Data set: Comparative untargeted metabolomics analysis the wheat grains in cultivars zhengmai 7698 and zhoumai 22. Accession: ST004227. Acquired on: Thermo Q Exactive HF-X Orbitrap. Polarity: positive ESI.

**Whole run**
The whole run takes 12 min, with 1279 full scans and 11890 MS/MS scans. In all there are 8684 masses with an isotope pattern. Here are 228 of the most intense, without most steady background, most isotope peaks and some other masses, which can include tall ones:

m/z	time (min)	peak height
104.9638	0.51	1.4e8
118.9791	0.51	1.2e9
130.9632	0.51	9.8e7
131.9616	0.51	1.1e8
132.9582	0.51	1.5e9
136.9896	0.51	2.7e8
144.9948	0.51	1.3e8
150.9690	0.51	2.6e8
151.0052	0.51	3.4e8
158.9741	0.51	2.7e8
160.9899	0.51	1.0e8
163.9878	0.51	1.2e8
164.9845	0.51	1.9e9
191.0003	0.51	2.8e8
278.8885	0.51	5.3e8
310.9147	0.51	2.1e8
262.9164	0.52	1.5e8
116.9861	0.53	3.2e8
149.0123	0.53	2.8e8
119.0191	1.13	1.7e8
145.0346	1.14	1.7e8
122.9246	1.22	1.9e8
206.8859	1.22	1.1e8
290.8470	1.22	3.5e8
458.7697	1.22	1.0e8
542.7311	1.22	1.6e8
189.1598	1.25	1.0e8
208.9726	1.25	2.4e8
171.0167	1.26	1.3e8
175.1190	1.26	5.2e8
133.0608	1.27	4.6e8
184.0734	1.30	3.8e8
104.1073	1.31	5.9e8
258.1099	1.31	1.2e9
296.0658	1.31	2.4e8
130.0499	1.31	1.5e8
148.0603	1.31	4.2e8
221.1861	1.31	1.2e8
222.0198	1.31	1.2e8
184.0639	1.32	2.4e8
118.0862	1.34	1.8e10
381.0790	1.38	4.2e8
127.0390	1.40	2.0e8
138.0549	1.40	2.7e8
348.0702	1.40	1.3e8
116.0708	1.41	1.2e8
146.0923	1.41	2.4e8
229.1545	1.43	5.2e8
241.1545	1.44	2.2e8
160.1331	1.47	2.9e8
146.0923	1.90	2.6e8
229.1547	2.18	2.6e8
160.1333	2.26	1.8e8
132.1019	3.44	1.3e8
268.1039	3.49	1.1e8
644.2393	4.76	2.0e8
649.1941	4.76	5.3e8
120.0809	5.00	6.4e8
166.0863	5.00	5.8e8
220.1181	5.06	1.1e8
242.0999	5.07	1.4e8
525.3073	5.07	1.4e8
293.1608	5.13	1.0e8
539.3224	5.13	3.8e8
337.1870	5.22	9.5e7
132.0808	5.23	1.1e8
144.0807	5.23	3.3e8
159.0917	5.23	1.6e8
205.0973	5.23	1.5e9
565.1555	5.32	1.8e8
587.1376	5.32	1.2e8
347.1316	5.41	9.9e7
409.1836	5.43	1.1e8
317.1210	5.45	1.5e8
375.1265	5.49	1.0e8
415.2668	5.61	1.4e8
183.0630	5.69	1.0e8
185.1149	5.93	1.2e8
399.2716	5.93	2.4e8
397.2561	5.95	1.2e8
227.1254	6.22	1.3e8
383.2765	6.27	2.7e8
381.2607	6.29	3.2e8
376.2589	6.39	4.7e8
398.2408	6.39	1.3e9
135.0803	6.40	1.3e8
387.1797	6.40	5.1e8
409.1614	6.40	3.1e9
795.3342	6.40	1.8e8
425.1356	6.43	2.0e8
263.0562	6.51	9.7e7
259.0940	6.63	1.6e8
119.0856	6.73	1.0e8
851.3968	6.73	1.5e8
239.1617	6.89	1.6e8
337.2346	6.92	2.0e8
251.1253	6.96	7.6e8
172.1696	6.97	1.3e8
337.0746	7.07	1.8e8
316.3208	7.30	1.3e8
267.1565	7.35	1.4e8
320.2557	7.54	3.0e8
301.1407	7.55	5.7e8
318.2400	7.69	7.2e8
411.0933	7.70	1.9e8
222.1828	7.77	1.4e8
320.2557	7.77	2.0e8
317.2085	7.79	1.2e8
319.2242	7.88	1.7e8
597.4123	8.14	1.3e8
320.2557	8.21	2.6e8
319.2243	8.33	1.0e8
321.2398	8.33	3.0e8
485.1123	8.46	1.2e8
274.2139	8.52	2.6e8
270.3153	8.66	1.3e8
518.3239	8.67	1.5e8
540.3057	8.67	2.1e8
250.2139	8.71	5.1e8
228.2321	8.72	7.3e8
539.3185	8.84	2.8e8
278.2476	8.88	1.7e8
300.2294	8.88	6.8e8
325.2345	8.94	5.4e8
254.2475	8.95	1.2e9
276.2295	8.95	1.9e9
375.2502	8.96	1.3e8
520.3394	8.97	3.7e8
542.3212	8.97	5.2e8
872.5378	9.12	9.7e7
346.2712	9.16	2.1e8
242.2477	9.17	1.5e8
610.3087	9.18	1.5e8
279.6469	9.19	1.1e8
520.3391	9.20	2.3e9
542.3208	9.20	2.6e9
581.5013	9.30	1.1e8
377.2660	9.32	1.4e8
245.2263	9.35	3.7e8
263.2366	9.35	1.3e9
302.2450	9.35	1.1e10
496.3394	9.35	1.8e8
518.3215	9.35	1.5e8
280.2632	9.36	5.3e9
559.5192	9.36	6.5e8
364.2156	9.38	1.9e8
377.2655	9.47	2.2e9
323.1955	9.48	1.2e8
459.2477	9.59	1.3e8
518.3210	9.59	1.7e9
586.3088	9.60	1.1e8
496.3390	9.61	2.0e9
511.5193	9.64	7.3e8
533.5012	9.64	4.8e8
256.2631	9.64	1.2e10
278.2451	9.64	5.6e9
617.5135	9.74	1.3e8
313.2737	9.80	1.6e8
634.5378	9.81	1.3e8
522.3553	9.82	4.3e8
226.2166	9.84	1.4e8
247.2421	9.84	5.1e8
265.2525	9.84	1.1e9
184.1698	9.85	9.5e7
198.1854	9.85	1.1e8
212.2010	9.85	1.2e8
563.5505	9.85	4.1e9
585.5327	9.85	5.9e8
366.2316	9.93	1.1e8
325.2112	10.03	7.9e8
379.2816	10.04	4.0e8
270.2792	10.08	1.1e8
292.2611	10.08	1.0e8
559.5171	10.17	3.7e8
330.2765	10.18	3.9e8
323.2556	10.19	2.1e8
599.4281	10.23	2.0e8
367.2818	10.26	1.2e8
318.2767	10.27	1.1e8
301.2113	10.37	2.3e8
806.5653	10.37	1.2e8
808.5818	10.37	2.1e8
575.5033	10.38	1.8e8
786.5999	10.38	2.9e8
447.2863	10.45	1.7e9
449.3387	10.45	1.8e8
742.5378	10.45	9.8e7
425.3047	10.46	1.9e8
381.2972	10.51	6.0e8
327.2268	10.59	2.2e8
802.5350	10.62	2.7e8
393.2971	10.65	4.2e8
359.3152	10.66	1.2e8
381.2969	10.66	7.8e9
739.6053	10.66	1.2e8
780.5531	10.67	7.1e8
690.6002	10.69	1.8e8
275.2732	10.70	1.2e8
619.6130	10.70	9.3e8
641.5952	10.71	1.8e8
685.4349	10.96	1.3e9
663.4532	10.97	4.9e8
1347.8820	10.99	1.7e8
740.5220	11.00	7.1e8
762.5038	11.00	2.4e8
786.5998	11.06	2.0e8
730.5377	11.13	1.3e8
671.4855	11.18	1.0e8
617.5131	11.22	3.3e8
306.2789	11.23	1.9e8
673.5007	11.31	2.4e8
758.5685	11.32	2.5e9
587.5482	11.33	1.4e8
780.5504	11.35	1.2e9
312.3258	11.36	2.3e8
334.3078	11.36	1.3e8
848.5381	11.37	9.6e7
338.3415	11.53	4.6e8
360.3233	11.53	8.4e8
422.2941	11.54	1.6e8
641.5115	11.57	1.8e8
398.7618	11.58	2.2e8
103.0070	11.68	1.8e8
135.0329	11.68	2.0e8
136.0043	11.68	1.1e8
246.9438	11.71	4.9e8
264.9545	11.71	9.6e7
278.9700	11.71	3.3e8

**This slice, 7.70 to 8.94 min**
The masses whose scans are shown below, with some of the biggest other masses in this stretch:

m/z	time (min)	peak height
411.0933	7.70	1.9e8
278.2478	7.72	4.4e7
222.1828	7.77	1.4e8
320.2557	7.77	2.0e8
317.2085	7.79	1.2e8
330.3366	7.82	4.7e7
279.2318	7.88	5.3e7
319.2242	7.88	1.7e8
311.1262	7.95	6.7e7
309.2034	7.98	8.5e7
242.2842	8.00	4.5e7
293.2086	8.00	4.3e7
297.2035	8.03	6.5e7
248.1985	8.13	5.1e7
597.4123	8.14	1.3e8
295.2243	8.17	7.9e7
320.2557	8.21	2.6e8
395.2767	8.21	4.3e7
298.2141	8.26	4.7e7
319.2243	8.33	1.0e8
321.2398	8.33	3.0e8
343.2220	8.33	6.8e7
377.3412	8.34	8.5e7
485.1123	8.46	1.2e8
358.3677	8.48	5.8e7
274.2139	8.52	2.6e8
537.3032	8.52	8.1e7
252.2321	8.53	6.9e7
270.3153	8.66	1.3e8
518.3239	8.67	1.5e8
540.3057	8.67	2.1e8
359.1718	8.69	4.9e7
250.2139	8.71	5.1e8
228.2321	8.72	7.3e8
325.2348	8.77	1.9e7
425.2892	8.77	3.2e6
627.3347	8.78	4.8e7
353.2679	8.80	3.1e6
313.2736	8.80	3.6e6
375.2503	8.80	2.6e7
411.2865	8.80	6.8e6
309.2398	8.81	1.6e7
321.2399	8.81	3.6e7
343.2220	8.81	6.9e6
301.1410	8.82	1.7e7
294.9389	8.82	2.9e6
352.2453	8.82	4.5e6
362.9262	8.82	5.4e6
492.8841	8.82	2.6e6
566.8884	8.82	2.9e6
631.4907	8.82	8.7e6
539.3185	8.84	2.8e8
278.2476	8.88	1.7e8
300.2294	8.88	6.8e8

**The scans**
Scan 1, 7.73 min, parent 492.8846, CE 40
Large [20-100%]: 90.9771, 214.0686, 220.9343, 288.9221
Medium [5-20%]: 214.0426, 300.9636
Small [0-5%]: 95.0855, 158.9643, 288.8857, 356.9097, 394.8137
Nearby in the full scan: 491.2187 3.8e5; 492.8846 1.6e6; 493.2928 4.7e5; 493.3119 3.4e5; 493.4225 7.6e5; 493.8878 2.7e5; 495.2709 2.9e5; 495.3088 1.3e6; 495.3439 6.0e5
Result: Likely inorganic or metal-containing ion.

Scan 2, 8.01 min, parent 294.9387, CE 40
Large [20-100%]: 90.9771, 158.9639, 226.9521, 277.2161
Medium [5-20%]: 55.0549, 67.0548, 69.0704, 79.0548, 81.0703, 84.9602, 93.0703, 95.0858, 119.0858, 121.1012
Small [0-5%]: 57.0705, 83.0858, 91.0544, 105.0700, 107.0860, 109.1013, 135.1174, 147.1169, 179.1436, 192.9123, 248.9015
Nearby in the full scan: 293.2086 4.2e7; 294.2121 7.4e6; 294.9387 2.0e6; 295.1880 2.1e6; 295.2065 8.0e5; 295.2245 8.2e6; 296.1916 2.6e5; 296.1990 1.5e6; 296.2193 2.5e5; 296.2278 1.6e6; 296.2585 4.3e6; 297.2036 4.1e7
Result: Likely salt cluster ion. The spectrum may be mixed.

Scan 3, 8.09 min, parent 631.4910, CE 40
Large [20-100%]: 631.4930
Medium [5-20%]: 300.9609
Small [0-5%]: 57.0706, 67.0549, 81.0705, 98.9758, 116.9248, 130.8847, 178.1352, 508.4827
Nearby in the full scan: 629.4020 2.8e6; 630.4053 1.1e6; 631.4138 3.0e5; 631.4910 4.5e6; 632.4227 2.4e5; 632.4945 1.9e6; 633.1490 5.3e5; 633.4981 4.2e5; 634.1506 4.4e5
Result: Fragments with one fitting formula: 81.0705 C6H9+, 67.0549 C5H7+, 57.0706 C4H9+. Formula: undetermined. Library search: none.

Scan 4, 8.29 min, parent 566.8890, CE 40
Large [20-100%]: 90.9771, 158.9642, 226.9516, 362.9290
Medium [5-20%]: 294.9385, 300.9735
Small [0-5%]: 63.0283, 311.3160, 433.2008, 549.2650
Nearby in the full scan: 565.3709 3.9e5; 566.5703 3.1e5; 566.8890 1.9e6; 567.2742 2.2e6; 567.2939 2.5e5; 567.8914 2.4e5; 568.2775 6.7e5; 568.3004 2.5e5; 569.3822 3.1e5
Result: Likely salt cluster ion. The spectrum may be mixed.

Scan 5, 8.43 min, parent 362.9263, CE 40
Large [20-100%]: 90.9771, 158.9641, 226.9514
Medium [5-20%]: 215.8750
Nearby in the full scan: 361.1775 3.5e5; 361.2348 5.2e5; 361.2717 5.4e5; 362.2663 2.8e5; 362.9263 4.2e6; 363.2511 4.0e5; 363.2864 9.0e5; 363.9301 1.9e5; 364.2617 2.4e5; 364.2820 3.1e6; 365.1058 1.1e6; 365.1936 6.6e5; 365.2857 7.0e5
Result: Likely salt cluster ion.

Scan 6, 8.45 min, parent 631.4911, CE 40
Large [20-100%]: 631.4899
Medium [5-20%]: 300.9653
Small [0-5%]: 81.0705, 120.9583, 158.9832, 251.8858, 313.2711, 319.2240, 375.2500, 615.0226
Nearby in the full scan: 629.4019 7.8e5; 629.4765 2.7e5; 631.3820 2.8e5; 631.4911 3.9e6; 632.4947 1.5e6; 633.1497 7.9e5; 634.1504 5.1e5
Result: Ion formula C37H68NaO6+; adduct and structure open. This scan alone may not settle the call.

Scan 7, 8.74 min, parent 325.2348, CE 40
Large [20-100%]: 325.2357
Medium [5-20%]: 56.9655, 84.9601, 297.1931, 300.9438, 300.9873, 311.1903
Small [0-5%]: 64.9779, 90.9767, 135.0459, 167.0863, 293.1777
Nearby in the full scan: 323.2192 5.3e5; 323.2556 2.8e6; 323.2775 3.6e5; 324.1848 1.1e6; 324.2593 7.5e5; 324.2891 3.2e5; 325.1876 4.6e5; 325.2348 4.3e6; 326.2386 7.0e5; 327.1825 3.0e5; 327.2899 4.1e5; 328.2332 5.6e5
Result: Ion formula C17H34NaO4+; adduct and structure open. Another ion of the same compound would help confirm this.

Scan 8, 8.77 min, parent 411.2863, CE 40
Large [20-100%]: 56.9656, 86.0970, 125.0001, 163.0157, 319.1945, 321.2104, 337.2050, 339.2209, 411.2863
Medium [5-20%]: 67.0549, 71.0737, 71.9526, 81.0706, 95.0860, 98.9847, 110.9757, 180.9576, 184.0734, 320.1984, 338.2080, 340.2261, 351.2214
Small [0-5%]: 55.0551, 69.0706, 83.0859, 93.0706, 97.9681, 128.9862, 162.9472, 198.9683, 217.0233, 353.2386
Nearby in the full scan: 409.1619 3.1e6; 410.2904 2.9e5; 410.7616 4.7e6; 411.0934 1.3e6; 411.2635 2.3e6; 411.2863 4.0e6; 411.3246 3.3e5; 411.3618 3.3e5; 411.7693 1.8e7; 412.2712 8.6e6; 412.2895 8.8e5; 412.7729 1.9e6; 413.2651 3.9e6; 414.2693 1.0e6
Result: Fragments with one fitting formula: 95.0860 C7H11+, 86.0970 C5H12N+, 81.0706 C6H9+, 67.0549 C5H7+. Formula: undetermined. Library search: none. The spectrum may be mixed.

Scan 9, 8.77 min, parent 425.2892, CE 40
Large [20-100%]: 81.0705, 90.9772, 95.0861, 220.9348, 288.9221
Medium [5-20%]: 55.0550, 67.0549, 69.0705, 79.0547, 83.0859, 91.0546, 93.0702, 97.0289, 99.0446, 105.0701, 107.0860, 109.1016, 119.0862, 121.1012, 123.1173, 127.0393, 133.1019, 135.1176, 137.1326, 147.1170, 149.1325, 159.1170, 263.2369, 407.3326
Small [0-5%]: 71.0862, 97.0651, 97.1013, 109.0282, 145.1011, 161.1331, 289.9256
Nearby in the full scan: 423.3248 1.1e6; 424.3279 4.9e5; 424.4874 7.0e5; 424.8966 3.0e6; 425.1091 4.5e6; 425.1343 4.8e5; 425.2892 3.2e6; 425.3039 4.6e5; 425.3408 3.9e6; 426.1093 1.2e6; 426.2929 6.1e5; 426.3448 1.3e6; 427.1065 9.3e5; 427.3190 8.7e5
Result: Tentative composition C24H41O6+. The call may need more than this one scan. The spectrum may be mixed.

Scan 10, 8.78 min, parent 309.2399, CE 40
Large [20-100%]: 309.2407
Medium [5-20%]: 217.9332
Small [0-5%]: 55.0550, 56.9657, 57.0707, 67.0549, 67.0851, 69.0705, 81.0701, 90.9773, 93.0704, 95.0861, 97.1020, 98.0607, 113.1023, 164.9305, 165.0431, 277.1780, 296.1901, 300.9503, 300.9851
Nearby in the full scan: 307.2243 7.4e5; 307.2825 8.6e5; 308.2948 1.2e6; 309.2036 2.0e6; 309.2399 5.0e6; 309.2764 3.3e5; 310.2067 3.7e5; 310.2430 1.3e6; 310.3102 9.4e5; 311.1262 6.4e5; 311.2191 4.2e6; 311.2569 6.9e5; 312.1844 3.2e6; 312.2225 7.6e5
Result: Fragments with one fitting formula: 98.0607 C5H8NO+, 97.1020 C7H13+, 95.0861 C7H11+, 93.0704 C7H9+, 81.0701 C6H9+, 69.0705 C5H9+, 67.0549 C5H7+, 57.0707 C4H9+, 55.0550 C4H7+. Formula: undetermined. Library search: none.

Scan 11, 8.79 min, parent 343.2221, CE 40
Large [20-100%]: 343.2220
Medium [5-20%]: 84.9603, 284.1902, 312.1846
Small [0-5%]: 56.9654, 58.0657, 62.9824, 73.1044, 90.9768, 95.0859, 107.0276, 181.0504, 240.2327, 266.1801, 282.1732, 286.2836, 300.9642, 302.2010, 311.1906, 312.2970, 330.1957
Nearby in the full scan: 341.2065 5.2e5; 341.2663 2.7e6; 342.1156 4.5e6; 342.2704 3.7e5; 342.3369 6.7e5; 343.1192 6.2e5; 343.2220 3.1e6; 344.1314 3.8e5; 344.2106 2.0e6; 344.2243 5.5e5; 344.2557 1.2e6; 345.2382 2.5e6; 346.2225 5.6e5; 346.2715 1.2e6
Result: Fragments with one fitting formula: 95.0859 C7H11+, 58.0657 C3H8N+. Formula: undetermined. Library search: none.

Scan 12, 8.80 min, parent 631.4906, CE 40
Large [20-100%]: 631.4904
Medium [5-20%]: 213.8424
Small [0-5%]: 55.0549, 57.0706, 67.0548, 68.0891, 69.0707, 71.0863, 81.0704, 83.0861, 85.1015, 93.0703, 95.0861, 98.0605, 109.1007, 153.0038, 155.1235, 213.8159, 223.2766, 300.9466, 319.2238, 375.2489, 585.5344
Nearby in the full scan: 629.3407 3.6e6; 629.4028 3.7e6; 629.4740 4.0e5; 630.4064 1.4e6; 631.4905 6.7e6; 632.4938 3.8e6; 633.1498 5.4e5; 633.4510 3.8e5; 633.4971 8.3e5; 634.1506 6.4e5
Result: Tentative composition C37H68NaO6+.

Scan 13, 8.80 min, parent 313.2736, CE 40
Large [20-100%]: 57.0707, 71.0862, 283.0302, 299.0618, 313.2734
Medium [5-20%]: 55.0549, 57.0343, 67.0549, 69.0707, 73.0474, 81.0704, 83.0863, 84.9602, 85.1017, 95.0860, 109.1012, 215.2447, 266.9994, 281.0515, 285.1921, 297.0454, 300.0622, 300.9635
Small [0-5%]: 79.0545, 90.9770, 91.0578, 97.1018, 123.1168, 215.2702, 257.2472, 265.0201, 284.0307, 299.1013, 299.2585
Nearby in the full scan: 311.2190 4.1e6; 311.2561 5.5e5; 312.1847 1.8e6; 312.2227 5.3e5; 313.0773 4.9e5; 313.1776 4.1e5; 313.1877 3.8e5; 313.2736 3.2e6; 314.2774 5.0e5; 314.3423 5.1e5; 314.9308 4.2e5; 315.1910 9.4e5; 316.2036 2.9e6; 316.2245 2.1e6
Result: Ion formula C19H37O3+; adduct and structure open.

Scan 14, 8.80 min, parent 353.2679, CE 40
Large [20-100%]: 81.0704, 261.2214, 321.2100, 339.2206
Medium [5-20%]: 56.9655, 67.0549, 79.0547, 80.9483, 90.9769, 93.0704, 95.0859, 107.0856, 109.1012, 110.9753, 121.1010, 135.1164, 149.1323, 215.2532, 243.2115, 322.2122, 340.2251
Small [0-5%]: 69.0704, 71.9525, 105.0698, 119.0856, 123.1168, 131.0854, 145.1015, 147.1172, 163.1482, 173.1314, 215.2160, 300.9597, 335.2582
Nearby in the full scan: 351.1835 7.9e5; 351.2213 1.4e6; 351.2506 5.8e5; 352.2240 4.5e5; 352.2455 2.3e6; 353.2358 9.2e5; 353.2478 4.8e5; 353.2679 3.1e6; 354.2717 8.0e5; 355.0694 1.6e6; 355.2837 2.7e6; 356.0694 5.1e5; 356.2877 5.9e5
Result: Tentative composition C21H37O4+. Some main peaks are unassigned, so the spectrum may be mixed.

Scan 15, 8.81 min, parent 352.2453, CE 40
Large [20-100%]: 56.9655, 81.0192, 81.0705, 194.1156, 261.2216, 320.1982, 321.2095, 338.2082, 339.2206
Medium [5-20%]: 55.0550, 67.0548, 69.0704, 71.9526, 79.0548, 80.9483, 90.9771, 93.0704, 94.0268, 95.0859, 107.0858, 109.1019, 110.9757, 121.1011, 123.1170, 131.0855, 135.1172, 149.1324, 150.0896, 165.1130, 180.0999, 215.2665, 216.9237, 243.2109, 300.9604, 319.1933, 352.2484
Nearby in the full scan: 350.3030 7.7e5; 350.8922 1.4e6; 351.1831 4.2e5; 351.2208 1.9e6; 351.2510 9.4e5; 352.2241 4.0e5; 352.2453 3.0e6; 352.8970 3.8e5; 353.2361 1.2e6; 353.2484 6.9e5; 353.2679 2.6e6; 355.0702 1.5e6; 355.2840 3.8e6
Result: Fragments with one fitting formula: 149.1324 C11H17+, 135.1172 C10H15+, 131.0855 C10H11+, 123.1170 C9H15+, 121.1011 C9H13+, 109.1019 C8H13+, 107.0858 C8H11+, 95.0859 C7H11+, 93.0704 C7H9+, 81.0705 C6H9+, 79.0548 C6H7+, 69.0704 C5H9+, 67.0548 C5H7+, 55.0550 C4H7+. Formula: undetermined. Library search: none.

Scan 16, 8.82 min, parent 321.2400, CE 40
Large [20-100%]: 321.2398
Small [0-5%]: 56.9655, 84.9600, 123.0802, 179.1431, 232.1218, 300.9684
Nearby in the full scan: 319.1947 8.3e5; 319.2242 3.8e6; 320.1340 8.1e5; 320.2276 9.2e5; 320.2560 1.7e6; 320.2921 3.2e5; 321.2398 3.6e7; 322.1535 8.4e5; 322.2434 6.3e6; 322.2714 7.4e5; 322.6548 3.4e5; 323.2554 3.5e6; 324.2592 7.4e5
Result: Tentative composition C18H34NaO3+. May be an in-source fragment.

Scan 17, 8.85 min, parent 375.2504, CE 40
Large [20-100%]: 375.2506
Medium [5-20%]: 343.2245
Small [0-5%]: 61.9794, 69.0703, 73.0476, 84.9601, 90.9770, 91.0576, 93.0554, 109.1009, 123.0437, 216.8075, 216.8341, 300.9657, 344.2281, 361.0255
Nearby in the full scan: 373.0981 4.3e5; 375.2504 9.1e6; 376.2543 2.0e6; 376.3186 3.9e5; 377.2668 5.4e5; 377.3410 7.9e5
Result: Tentative composition C21H36NaO4+.

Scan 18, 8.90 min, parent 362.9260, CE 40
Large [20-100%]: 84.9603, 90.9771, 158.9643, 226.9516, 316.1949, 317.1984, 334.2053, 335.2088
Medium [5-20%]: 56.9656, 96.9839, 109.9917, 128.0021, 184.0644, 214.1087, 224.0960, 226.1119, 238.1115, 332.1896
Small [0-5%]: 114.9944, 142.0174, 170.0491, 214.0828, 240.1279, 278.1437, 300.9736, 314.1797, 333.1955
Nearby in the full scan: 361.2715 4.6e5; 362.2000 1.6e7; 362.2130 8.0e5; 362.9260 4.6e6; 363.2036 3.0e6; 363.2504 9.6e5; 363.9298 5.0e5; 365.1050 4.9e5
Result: Likely salt cluster ion. This scan alone may not settle the call. The spectrum may be mixed.

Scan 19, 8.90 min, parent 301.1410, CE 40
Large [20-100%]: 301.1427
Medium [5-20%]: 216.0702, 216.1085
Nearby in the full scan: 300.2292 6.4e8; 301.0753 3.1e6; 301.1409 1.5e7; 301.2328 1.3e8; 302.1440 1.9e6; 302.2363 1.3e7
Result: Ion formula C16H22NaO4+; adduct and structure open. This scan alone may not settle the call. The spectrum may be mixed.

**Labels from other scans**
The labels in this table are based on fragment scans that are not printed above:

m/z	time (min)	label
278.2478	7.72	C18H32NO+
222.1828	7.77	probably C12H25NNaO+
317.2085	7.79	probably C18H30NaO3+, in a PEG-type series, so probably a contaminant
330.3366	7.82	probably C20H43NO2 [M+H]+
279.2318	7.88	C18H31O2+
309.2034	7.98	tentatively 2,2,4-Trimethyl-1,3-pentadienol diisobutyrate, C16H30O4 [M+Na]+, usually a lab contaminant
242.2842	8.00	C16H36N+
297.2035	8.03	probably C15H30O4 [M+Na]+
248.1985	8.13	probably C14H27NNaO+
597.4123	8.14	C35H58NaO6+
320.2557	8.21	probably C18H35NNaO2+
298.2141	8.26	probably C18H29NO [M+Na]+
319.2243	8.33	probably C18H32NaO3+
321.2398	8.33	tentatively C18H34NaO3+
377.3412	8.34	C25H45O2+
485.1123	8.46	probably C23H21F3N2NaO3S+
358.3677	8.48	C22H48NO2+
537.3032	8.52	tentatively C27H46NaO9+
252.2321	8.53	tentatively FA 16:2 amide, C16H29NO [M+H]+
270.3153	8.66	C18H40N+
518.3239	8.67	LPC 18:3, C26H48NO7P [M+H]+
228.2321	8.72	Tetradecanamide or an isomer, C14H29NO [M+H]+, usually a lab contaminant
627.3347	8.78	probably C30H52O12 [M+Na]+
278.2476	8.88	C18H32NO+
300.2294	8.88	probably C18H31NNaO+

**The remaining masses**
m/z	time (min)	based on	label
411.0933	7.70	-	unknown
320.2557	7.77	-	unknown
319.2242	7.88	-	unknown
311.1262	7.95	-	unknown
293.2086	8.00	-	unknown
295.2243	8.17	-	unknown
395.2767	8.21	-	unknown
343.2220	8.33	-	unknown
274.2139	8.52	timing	probably [M+Na]+ of the molecule that gives 252.2321 (tentatively FA 16:2 amide)
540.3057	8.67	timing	probably [M+Na]+ of the molecule that gives 518.3239 (LPC 18:3)
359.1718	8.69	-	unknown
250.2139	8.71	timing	probably [M+Na]+ of the molecule that gives 228.2321 (Tetradecanamide or an isomer), usually a lab contaminant
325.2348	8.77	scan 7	probably C17H34NaO4+
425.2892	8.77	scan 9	tentatively C24H41O6+ (the spectrum may be mixed)
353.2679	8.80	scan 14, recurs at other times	tentatively C21H37O4+ (the spectrum may be mixed) (perhaps background, or a peak's tail)
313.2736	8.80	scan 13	probably C19H37O3+
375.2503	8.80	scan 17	tentatively C21H36NaO4+
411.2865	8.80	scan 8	unknown
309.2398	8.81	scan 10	unknown
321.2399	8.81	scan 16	tentatively C18H34NaO3+
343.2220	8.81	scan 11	unknown
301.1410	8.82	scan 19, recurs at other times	probably C16H22NaO4+ (the spectrum may be mixed) (perhaps background, or a peak's tail)
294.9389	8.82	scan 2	probably a salt cluster ion
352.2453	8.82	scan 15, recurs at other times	unknown (perhaps background, or a peak's tail)
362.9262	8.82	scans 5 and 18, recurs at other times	probably a salt cluster ion (perhaps background, or a peak's tail)
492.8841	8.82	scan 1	probably an inorganic or metal-containing ion
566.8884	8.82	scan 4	probably a salt cluster ion
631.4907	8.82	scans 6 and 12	probably C37H68NaO6+
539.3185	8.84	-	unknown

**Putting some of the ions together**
- At 8.53 min, 2 masses probably come from one molecule, tentatively FA 16:2 amide (C16H29NO): 252.2321 [M+H]+ and 274.2139 [M+Na]+.
- At 8.67 min, 2 masses probably come from one molecule, LPC 18:3 (C26H48NO7P): 518.3239 [M+H]+ and 540.3057 [M+Na]+.
- At 8.72 min, 2 masses probably come from one molecule, Tetradecanamide or an isomer (C14H29NO), usually a lab contaminant: 228.2321 [M+H]+ and 250.2139 [M+Na]+.